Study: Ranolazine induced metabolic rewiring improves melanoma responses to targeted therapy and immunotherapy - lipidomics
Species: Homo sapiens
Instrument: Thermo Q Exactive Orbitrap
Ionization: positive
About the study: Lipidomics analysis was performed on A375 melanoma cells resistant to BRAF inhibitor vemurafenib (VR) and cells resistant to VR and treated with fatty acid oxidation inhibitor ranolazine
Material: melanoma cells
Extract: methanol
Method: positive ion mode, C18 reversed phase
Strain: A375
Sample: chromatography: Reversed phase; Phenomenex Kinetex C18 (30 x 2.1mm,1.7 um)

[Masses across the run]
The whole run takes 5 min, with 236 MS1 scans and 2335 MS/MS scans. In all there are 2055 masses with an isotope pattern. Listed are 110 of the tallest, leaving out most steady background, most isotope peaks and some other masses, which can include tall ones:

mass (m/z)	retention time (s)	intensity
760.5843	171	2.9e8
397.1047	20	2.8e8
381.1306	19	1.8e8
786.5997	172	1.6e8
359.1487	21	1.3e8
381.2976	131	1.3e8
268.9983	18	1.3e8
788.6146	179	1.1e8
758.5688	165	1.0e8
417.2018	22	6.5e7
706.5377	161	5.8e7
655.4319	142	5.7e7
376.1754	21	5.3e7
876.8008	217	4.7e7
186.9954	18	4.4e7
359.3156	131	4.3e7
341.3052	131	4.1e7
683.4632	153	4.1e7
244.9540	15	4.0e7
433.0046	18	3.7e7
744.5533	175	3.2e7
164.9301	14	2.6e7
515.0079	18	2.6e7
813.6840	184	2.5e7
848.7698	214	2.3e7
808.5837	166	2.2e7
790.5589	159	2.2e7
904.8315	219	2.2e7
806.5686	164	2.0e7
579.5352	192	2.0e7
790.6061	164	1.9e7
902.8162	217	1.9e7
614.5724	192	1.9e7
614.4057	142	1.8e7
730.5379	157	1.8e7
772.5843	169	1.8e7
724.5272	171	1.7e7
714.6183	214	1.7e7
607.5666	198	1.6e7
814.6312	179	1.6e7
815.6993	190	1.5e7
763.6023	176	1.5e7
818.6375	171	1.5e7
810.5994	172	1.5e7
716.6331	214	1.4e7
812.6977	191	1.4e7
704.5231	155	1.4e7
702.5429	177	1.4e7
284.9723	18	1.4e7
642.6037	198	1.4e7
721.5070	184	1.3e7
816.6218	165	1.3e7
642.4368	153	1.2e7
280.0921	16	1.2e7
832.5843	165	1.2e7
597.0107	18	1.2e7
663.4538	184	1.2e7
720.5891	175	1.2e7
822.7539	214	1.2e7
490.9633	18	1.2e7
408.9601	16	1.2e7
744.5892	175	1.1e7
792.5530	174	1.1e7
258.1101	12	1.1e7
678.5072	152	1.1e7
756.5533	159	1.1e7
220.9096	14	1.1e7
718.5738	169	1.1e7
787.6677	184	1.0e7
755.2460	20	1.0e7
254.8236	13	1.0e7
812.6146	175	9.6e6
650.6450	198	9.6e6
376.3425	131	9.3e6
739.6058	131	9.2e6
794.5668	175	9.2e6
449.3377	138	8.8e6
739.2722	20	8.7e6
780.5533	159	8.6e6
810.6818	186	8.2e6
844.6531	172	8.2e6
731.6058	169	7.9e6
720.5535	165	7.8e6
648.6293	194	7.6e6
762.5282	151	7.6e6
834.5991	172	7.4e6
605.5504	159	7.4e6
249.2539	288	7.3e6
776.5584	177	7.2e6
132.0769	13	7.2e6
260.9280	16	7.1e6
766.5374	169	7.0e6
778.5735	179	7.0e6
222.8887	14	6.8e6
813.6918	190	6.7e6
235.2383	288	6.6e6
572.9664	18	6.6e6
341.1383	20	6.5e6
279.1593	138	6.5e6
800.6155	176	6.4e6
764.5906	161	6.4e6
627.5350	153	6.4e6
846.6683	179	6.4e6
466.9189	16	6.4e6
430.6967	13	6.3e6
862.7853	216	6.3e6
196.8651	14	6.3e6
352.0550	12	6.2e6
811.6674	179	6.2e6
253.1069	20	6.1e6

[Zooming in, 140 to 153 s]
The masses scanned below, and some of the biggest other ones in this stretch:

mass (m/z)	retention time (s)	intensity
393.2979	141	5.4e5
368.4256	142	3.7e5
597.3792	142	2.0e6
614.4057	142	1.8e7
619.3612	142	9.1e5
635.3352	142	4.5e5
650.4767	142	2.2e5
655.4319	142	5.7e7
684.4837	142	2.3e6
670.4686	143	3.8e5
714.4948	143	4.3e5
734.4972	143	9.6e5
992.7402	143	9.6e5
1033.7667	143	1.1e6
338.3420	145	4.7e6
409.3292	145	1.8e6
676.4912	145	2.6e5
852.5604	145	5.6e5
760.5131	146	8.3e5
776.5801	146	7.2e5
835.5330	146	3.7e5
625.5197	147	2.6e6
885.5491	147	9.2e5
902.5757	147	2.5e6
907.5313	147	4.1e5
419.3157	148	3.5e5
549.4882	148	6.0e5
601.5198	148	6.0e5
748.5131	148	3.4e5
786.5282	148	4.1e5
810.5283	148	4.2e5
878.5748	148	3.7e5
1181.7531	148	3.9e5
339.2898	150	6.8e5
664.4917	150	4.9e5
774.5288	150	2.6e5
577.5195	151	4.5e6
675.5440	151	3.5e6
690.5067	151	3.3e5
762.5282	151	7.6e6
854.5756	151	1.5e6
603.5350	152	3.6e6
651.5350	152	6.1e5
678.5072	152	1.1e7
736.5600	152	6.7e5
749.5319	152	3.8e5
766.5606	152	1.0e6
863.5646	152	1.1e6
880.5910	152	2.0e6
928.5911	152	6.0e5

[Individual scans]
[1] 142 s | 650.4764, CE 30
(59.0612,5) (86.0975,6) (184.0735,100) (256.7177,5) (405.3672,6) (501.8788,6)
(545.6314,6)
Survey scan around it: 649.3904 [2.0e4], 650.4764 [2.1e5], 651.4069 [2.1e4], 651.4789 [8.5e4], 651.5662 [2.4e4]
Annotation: Lipid: PC 26:0 (C34H68NO8P, [M+H]+).
Annotated peaks:
- 86.0975 = C5H12N+
- 184.0735 = C5H15NO4P+

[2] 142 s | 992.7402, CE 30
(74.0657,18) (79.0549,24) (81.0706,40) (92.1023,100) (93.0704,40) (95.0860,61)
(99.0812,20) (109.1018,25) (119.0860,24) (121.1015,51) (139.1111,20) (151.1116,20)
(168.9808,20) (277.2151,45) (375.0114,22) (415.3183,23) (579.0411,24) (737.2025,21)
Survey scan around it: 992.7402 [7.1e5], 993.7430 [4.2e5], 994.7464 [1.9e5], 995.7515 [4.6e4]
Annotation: Best ion formula, uncertain: C57H102NO12+.

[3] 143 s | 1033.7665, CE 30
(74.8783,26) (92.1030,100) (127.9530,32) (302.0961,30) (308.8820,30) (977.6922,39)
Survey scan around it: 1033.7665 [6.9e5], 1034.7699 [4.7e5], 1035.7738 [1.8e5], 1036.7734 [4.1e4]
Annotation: Best ion formula, uncertain: C59H105N2O12+. Another ion of the same compound would help confirm this. Much of the strong signal is not assigned to this ion.

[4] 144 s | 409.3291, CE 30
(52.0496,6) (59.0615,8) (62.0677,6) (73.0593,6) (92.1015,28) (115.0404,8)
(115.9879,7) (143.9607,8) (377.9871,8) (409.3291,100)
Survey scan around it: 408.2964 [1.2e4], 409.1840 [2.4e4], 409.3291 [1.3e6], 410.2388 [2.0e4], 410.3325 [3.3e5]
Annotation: Composition C23H46NaO4+; not identified further. Another ion of the same compound would help confirm this.

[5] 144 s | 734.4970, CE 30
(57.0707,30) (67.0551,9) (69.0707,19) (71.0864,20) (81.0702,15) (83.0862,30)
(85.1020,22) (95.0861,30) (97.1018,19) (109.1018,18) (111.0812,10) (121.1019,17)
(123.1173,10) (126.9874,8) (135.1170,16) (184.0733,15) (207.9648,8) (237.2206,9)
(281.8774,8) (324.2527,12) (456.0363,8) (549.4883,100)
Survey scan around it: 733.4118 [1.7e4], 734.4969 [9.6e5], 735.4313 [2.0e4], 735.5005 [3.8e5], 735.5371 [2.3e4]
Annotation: [M+H]+ of PS 32:1, C38H72NO10P (rule-based lipid annotation). Sum composition; the individual chains are not resolved.
Annotated peaks:
- 57.0707 = C4H9+
- 67.0551 = C5H7+
- 69.0707 = C5H9+
- 71.0864 = C5H11+
- 81.0702 = C6H9+
- 83.0862 = C6H11+
- 85.1020 = C6H13+
- 95.0861 = C7H11+
- 97.1018 = C7H13+
- 109.1018 = C8H13+
- 111.0812 = C7H11O+
- 121.1019 = C9H13+
- 123.1173 = C9H15+
- 135.1170 = C10H15+
- 207.9648 = C4H3NO7P+

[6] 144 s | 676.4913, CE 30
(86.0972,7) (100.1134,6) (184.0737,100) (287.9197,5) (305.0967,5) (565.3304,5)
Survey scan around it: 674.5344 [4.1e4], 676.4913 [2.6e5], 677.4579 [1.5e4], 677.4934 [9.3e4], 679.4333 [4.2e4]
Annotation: PC 28:1, C36H70NO8P, [M+H]+; phosphatidylcholine by its class-specific fragments. Only the total of carbons and double bonds is known.
Annotated peaks:
- 86.0972 = C5H12N+
- 100.1134 = C6H14N+
- 184.0737 = C5H15NO4P+

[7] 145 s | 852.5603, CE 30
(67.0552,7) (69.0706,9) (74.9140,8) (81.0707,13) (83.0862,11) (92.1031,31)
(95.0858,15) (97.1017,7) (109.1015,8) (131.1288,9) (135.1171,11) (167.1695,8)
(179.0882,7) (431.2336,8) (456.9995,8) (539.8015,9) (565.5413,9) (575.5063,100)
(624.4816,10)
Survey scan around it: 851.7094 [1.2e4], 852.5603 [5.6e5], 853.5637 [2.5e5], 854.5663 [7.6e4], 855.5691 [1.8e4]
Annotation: Lipid: PI 34:2 (C43H79O13P, [M+NH4]+).
Annotated peaks:
- 67.0552 = C5H7+
- 69.0706 = C5H9+
- 81.0707 = C6H9+
- 83.0862 = C6H11+
- 95.0858 = C7H11+
- 97.1017 = C7H13+
- 109.1015 = C8H13+
- 135.1171 = C10H15+
- 575.5063 = C37H67O4+

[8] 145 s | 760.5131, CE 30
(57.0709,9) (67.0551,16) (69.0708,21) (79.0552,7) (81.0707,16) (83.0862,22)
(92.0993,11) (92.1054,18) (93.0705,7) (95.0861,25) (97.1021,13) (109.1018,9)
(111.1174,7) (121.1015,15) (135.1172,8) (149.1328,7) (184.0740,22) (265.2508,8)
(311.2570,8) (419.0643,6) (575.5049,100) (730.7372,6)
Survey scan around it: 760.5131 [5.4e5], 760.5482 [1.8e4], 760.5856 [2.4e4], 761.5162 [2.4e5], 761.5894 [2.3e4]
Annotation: [M+H]+ of PS 34:2, C40H74NO10P (rule-based lipid annotation).
Annotated peaks:
- 57.0709 = C4H9+
- 67.0551 = C5H7+
- 69.0708 = C5H9+
- 79.0552 = C6H7+
- 81.0707 = C6H9+
- 83.0862 = C6H11+
- 93.0705 = C7H9+
- 95.0861 = C7H11+
- 97.1021 = C7H13+
- 109.1018 = C8H13+
- 111.1174 = C8H15+
- 121.1015 = C9H13+
- 135.1172 = C10H15+
- 149.1328 = C11H17+
- 575.5049 = C37H67O4+ (C3H8NO6P lost)

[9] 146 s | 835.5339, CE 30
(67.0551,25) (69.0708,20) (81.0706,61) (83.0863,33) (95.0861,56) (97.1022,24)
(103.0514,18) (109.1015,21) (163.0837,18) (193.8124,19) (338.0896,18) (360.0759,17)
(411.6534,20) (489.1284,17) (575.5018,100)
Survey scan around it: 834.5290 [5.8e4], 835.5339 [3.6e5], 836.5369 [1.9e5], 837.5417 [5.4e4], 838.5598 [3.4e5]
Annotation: Elutes with scan 7, and the two masses fit one molecule, C43H79O13P, as [M+NH4]+ there and [M+H]+ here. So this ion is probably C43H80O13P+.
Annotated peaks:
- 67.0551 = C5H7+
- 69.0708 = C5H9+
- 81.0706 = C6H9+
- 83.0863 = C6H11+
- 95.0861 = C7H11+
- 97.1022 = C7H13+
- 109.1015 = C8H13+

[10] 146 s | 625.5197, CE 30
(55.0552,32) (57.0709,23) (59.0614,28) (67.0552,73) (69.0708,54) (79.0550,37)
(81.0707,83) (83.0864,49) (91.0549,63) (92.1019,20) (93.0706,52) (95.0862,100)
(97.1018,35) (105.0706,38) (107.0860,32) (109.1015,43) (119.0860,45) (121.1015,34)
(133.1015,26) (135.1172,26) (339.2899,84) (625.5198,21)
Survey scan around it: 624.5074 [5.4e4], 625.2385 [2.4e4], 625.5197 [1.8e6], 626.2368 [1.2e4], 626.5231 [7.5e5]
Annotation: C41H69O4+; most likely C41H70O5 as [M+H-H2O]+. No structure assigned.
Annotated peaks:
- 55.0552 = C4H7+
- 57.0709 = C4H9+
- 67.0552 = C5H7+
- 69.0708 = C5H9+
- 79.0550 = C6H7+
- 81.0707 = C6H9+
- 83.0864 = C6H11+
- 91.0549 = C7H7+
- 93.0706 = C7H9+
- 95.0862 = C7H11+
- 97.1018 = C7H13+
- 105.0706 = C8H9+
- 107.0860 = C8H11+
- 109.1015 = C8H13+
- 119.0860 = C9H11+
- 121.1015 = C9H13+
- 133.1015 = C10H13+
- 135.1172 = C10H15+
- 339.2899 = C21H39O3+
- 625.5198 = C41H69O4+ (precursor)

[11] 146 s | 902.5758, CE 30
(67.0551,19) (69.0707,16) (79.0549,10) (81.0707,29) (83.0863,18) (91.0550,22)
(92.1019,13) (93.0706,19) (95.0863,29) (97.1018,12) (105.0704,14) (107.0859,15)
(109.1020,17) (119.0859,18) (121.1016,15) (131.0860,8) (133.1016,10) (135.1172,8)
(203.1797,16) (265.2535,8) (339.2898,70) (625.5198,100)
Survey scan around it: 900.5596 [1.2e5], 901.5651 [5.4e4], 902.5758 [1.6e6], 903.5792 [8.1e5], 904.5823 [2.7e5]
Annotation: phosphatidylinositol; PI 38:5; C47H81O13P; [M+NH4]+.
Annotated peaks:
- 67.0551 = C5H7+
- 69.0707 = C5H9+
- 79.0549 = C6H7+
- 81.0707 = C6H9+
- 83.0863 = C6H11+
- 91.0550 = C7H7+
- 93.0706 = C7H9+
- 95.0863 = C7H11+
- 97.1018 = C7H13+
- 105.0704 = C8H9+
- 107.0859 = C8H11+
- 109.1020 = C8H13+
- 119.0859 = C9H11+
- 121.1016 = C9H13+
- 131.0860 = C10H11+
- 133.1016 = C10H13+
- 135.1172 = C10H15+
- 203.1797 = C15H23+
- 265.2535 = C18H33O+
- 625.5198 = C34H74O7P+

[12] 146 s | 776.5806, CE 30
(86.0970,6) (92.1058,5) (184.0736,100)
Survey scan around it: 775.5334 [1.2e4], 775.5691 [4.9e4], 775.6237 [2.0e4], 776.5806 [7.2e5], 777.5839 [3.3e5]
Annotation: C42H83NO9P+; most likely C42H82NO9P as [M+H]+. No structure assigned. Likely class: Glycerophospholipids.
Annotated peaks:
- 86.0970 = C5H12N+
- 184.0736 = C5H15NO4P+

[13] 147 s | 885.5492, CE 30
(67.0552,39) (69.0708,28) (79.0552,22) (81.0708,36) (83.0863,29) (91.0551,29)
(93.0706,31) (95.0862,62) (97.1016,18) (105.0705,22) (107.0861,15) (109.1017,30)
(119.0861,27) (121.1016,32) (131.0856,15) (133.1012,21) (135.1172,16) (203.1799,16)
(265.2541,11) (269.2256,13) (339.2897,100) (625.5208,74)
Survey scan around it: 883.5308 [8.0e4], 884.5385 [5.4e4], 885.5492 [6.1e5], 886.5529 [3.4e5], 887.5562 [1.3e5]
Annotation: Appears at about the same time as scan 11, and the two masses fit one molecule, C47H81O13P, as [M+NH4]+ there and [M+H]+ here. The ion is then C47H82O13P+.
Annotated peaks:
- 67.0552 = C5H7+
- 69.0708 = C5H9+
- 79.0552 = C6H7+
- 81.0708 = C6H9+
- 83.0863 = C6H11+
- 91.0551 = C7H7+
- 93.0706 = C7H9+
- 95.0862 = C7H11+
- 97.1016 = C7H13+
- 105.0705 = C8H9+
- 107.0861 = C8H11+
- 109.1017 = C8H13+
- 119.0861 = C9H11+
- 121.1016 = C9H13+
- 131.0856 = C10H11+
- 133.1012 = C10H13+
- 135.1172 = C10H15+
- 203.1799 = C15H23+
- 265.2541 = C18H33O+

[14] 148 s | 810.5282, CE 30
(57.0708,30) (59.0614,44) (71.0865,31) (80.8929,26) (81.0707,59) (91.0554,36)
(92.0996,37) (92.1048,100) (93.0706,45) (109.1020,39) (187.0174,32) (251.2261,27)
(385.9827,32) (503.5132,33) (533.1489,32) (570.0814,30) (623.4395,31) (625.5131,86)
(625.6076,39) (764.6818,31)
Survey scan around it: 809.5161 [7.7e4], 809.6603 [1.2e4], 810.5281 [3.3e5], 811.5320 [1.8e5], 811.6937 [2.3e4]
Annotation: Best ion formula, uncertain: C44H77NO10P+. This scan alone may not settle the call.

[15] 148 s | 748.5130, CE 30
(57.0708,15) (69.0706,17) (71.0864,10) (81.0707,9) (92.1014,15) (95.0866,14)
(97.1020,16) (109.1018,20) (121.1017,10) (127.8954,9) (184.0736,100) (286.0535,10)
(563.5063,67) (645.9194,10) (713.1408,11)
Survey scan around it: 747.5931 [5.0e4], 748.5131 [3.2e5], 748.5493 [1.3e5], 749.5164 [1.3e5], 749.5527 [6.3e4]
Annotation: Lipid: PS 33:1 (C39H74NO10P, [M+H]+). Sum composition; the individual chains are not resolved.
Annotated peaks:
- 57.0708 = C4H9+
- 69.0706 = C5H9+
- 71.0864 = C5H11+
- 81.0707 = C6H9+
- 95.0866 = C7H11+
- 97.1020 = C7H13+
- 109.1018 = C8H13+
- 121.1017 = C9H13+
- 563.5063 = C36H67O4+ (C3H8NO6P lost)

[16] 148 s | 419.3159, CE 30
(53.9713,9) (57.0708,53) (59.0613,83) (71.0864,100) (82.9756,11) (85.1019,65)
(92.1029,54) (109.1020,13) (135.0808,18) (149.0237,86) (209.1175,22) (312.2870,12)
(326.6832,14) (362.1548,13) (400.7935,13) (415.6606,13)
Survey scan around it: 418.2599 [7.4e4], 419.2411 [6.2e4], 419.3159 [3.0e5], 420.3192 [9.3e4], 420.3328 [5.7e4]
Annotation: C26H43O4+; most likely C26H42O4 as [M+H]+. No structure assigned. Likely class: Benzene and substituted derivatives.
Annotated peaks:
- 57.0708 = C4H9+
- 71.0864 = C5H11+
- 85.1019 = C6H13+
- 109.1020 = C8H13+
- 135.0808 = C9H11O+
- 149.0237 = C8H5O3+
- 209.1175 = C12H17O3+

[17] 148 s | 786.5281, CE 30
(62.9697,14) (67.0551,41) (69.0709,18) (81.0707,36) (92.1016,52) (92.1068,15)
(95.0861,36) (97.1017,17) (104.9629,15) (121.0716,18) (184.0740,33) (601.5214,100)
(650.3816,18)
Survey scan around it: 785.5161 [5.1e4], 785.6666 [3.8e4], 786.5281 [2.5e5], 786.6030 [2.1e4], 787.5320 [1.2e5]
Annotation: Level 3: PS 36:3 | C42H76NO10P | [M+H]+.
Annotated peaks:
- 67.0551 = C5H7+
- 69.0709 = C5H9+
- 81.0707 = C6H9+
- 95.0861 = C7H11+
- 97.1017 = C7H13+
- 601.5214 = C39H69O4+ (C3H8NO6P lost)

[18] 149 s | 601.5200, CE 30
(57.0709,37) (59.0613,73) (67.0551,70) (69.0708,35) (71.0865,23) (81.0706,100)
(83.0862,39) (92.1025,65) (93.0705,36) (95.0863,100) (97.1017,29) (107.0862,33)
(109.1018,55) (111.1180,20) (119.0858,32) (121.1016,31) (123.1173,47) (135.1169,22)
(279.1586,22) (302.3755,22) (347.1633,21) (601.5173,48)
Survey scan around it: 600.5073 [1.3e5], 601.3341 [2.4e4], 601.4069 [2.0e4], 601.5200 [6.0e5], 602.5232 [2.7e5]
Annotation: Comes out with scan 17, which has this ion among its fragments, so it may be a piece formed before the scan. Without that clue: C39H69O4+; most likely C39H70O5 as [M+H-H2O]+. No structure assigned. Likely class: Glycerolipids. This scan alone may not settle the call.
Annotated peaks:
- 57.0709 = C4H9+
- 67.0551 = C5H7+
- 69.0708 = C5H9+
- 71.0865 = C5H11+
- 81.0706 = C6H9+
- 83.0862 = C6H11+
- 93.0705 = C7H9+
- 95.0863 = C7H11+
- 97.1017 = C7H13+
- 107.0862 = C8H11+
- 109.1018 = C8H13+
- 111.1180 = C8H15+
- 119.0858 = C9H11+
- 121.1016 = C9H13+
- 123.1173 = C9H15+
- 135.1169 = C10H15+
- 601.5173 = C39H69O4+ (precursor)

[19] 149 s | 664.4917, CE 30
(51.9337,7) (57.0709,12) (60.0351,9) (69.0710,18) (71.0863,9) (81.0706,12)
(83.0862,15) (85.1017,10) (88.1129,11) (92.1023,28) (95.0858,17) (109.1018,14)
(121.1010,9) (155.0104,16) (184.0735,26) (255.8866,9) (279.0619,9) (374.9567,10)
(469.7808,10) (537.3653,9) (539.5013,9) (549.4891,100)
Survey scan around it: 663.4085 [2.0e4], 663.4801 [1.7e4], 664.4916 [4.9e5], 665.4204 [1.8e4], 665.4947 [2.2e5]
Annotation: Composition C35H71NO8P+; not identified further. Likely class: Glycerophospholipids.
Annotated peaks:
- 57.0709 = C4H9+
- 69.0710 = C5H9+
- 71.0863 = C5H11+
- 81.0706 = C6H9+
- 83.0862 = C6H11+
- 85.1017 = C6H13+
- 95.0858 = C7H11+
- 109.1018 = C8H13+
- 121.1010 = C9H13+
- 155.0104 = C3H8O5P+
- 184.0735 = C5H15NO4P+

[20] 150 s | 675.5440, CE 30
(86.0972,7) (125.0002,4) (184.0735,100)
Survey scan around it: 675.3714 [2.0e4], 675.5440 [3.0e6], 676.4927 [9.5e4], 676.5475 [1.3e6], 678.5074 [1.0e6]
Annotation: Level 3: SM 32:1;O2 | C37H75N2O6P | [M+H]+.
Annotated peaks:
- 86.0972 = C5H12N+
- 184.0735 = C5H15NO4P+

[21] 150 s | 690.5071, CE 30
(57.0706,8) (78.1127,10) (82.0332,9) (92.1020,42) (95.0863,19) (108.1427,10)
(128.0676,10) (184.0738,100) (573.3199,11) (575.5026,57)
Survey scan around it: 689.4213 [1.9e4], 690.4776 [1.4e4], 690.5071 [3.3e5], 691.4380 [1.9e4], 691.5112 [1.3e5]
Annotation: PC 29:1, C37H72NO8P, [M+H]+; phosphatidylcholine by its class-specific fragments. Only the total of carbons and double bonds is known.
Annotated peaks:
- 57.0706 = C4H9+
- 95.0863 = C7H11+
- 184.0738 = C5H15NO4P+

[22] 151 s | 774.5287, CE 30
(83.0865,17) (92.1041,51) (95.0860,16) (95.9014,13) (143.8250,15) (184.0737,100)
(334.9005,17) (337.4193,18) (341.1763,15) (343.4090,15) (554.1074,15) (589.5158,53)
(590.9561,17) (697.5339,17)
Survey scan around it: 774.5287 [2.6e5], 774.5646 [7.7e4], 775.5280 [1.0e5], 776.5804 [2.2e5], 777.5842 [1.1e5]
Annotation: C41H77NO10P+; most likely C41H76NO10P as [M+H]+. No structure assigned. Likely class: Glycerophospholipids.
Annotated peaks:
- 83.0865 = C6H11+
- 95.0860 = C7H11+
- 184.0737 = C5H15NO4P+
- 341.1763 = C21H25O4+

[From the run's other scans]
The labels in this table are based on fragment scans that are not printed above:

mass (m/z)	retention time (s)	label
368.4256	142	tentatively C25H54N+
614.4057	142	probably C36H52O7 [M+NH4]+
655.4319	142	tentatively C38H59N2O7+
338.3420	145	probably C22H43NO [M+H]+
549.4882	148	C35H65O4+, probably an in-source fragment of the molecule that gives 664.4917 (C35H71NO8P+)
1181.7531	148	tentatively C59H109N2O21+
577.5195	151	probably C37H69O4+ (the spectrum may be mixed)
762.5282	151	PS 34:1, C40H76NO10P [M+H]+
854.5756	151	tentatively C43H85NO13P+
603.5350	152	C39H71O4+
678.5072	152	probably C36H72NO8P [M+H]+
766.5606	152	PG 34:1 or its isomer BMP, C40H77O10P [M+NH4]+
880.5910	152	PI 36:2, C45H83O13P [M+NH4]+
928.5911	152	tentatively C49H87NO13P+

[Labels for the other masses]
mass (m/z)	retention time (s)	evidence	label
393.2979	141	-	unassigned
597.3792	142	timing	probably [M+H]+ of the molecule that gives 614.4057 (C36H52O7)
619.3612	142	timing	probably [M+Na]+ of the molecule that gives 614.4057 (C36H52O7)
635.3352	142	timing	probably [M+K]+ of the molecule that gives 614.4057 (C36H52O7)
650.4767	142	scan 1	PC 26:0, C34H68NO8P [M+H]+
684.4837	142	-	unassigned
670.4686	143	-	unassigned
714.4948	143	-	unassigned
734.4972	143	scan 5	PS 32:1, C38H72NO10P [M+H]+
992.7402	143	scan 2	tentatively C57H102NO12+
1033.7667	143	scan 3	tentatively C59H105N2O12+ (the spectrum may be mixed)
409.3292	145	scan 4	probably C23H46NaO4+
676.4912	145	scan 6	PC 28:1, C36H70NO8P [M+H]+
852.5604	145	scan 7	PI 34:2, C43H79O13P [M+NH4]+
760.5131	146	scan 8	PS 34:2, C40H74NO10P [M+H]+
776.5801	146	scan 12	probably C42H82NO9P [M+H]+
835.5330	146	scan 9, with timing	probably [M+H]+ of the molecule that gives 852.5604 (PI 34:2)
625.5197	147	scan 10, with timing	C41H69O4+, probably an in-source fragment of the molecule that gives 902.5757 (PI 38:5)
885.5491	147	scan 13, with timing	probably [M+H]+ of the molecule that gives 902.5757 (PI 38:5)
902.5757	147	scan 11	PI 38:5, C47H81O13P [M+NH4]+
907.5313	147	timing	probably [M+Na]+ of the molecule that gives 902.5757 (PI 38:5)
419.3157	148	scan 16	probably C26H42O4 [M+H]+
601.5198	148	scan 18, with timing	C39H69O4+, probably an in-source fragment of the molecule that gives 786.5282 (PS 36:3)
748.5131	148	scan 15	PS 33:1, C39H74NO10P [M+H]+
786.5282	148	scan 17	PS 36:3, C42H76NO10P [M+H]+
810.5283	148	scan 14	tentatively C44H77NO10P+
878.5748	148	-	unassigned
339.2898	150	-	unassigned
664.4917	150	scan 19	C35H71NO8P+
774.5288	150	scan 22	probably C41H76NO10P [M+H]+
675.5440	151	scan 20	SM 32:1;O2, C37H75N2O6P [M+H]+
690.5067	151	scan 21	PC 29:1, C37H72NO8P [M+H]+
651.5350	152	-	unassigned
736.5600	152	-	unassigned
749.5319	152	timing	probably [M+H]+ of the molecule that gives 766.5606 (PG 34:1 or its isomer BMP)
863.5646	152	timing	probably [M+H]+ of the molecule that gives 880.5910 (PI 36:2)

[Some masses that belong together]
- At 142 s, 4 masses probably come from one molecule, C36H52O7: 614.4057 [M+NH4]+, 597.3792 [M+H]+, 619.3612 [M+Na]+ and 635.3352 [M+K]+.
- At 145 s, 2 masses probably come from one molecule, PI 34:2 (C43H79O13P): 852.5604 [M+NH4]+ and 835.5330 [M+H]+.
- At 147 s, 4 masses probably come from one molecule, PI 38:5 (C47H81O13P): 902.5757 [M+NH4]+, 885.5491 [M+H]+, 907.5313 [M+Na]+ and 625.5197 fragment.
- At 148 s, 2 masses probably come from one molecule, PS 36:3 (C42H76NO10P): 786.5282 [M+H]+ and 601.5198 fragment.
- At 152 s, 2 masses probably come from one molecule, PI 36:2 (C45H83O13P): 880.5910 [M+NH4]+ and 863.5646 [M+H]+.
- At 152 s, 2 masses probably come from one molecule, PG 34:1 or its isomer BMP (C40H77O10P): 766.5606 [M+NH4]+ and 749.5319 [M+H]+.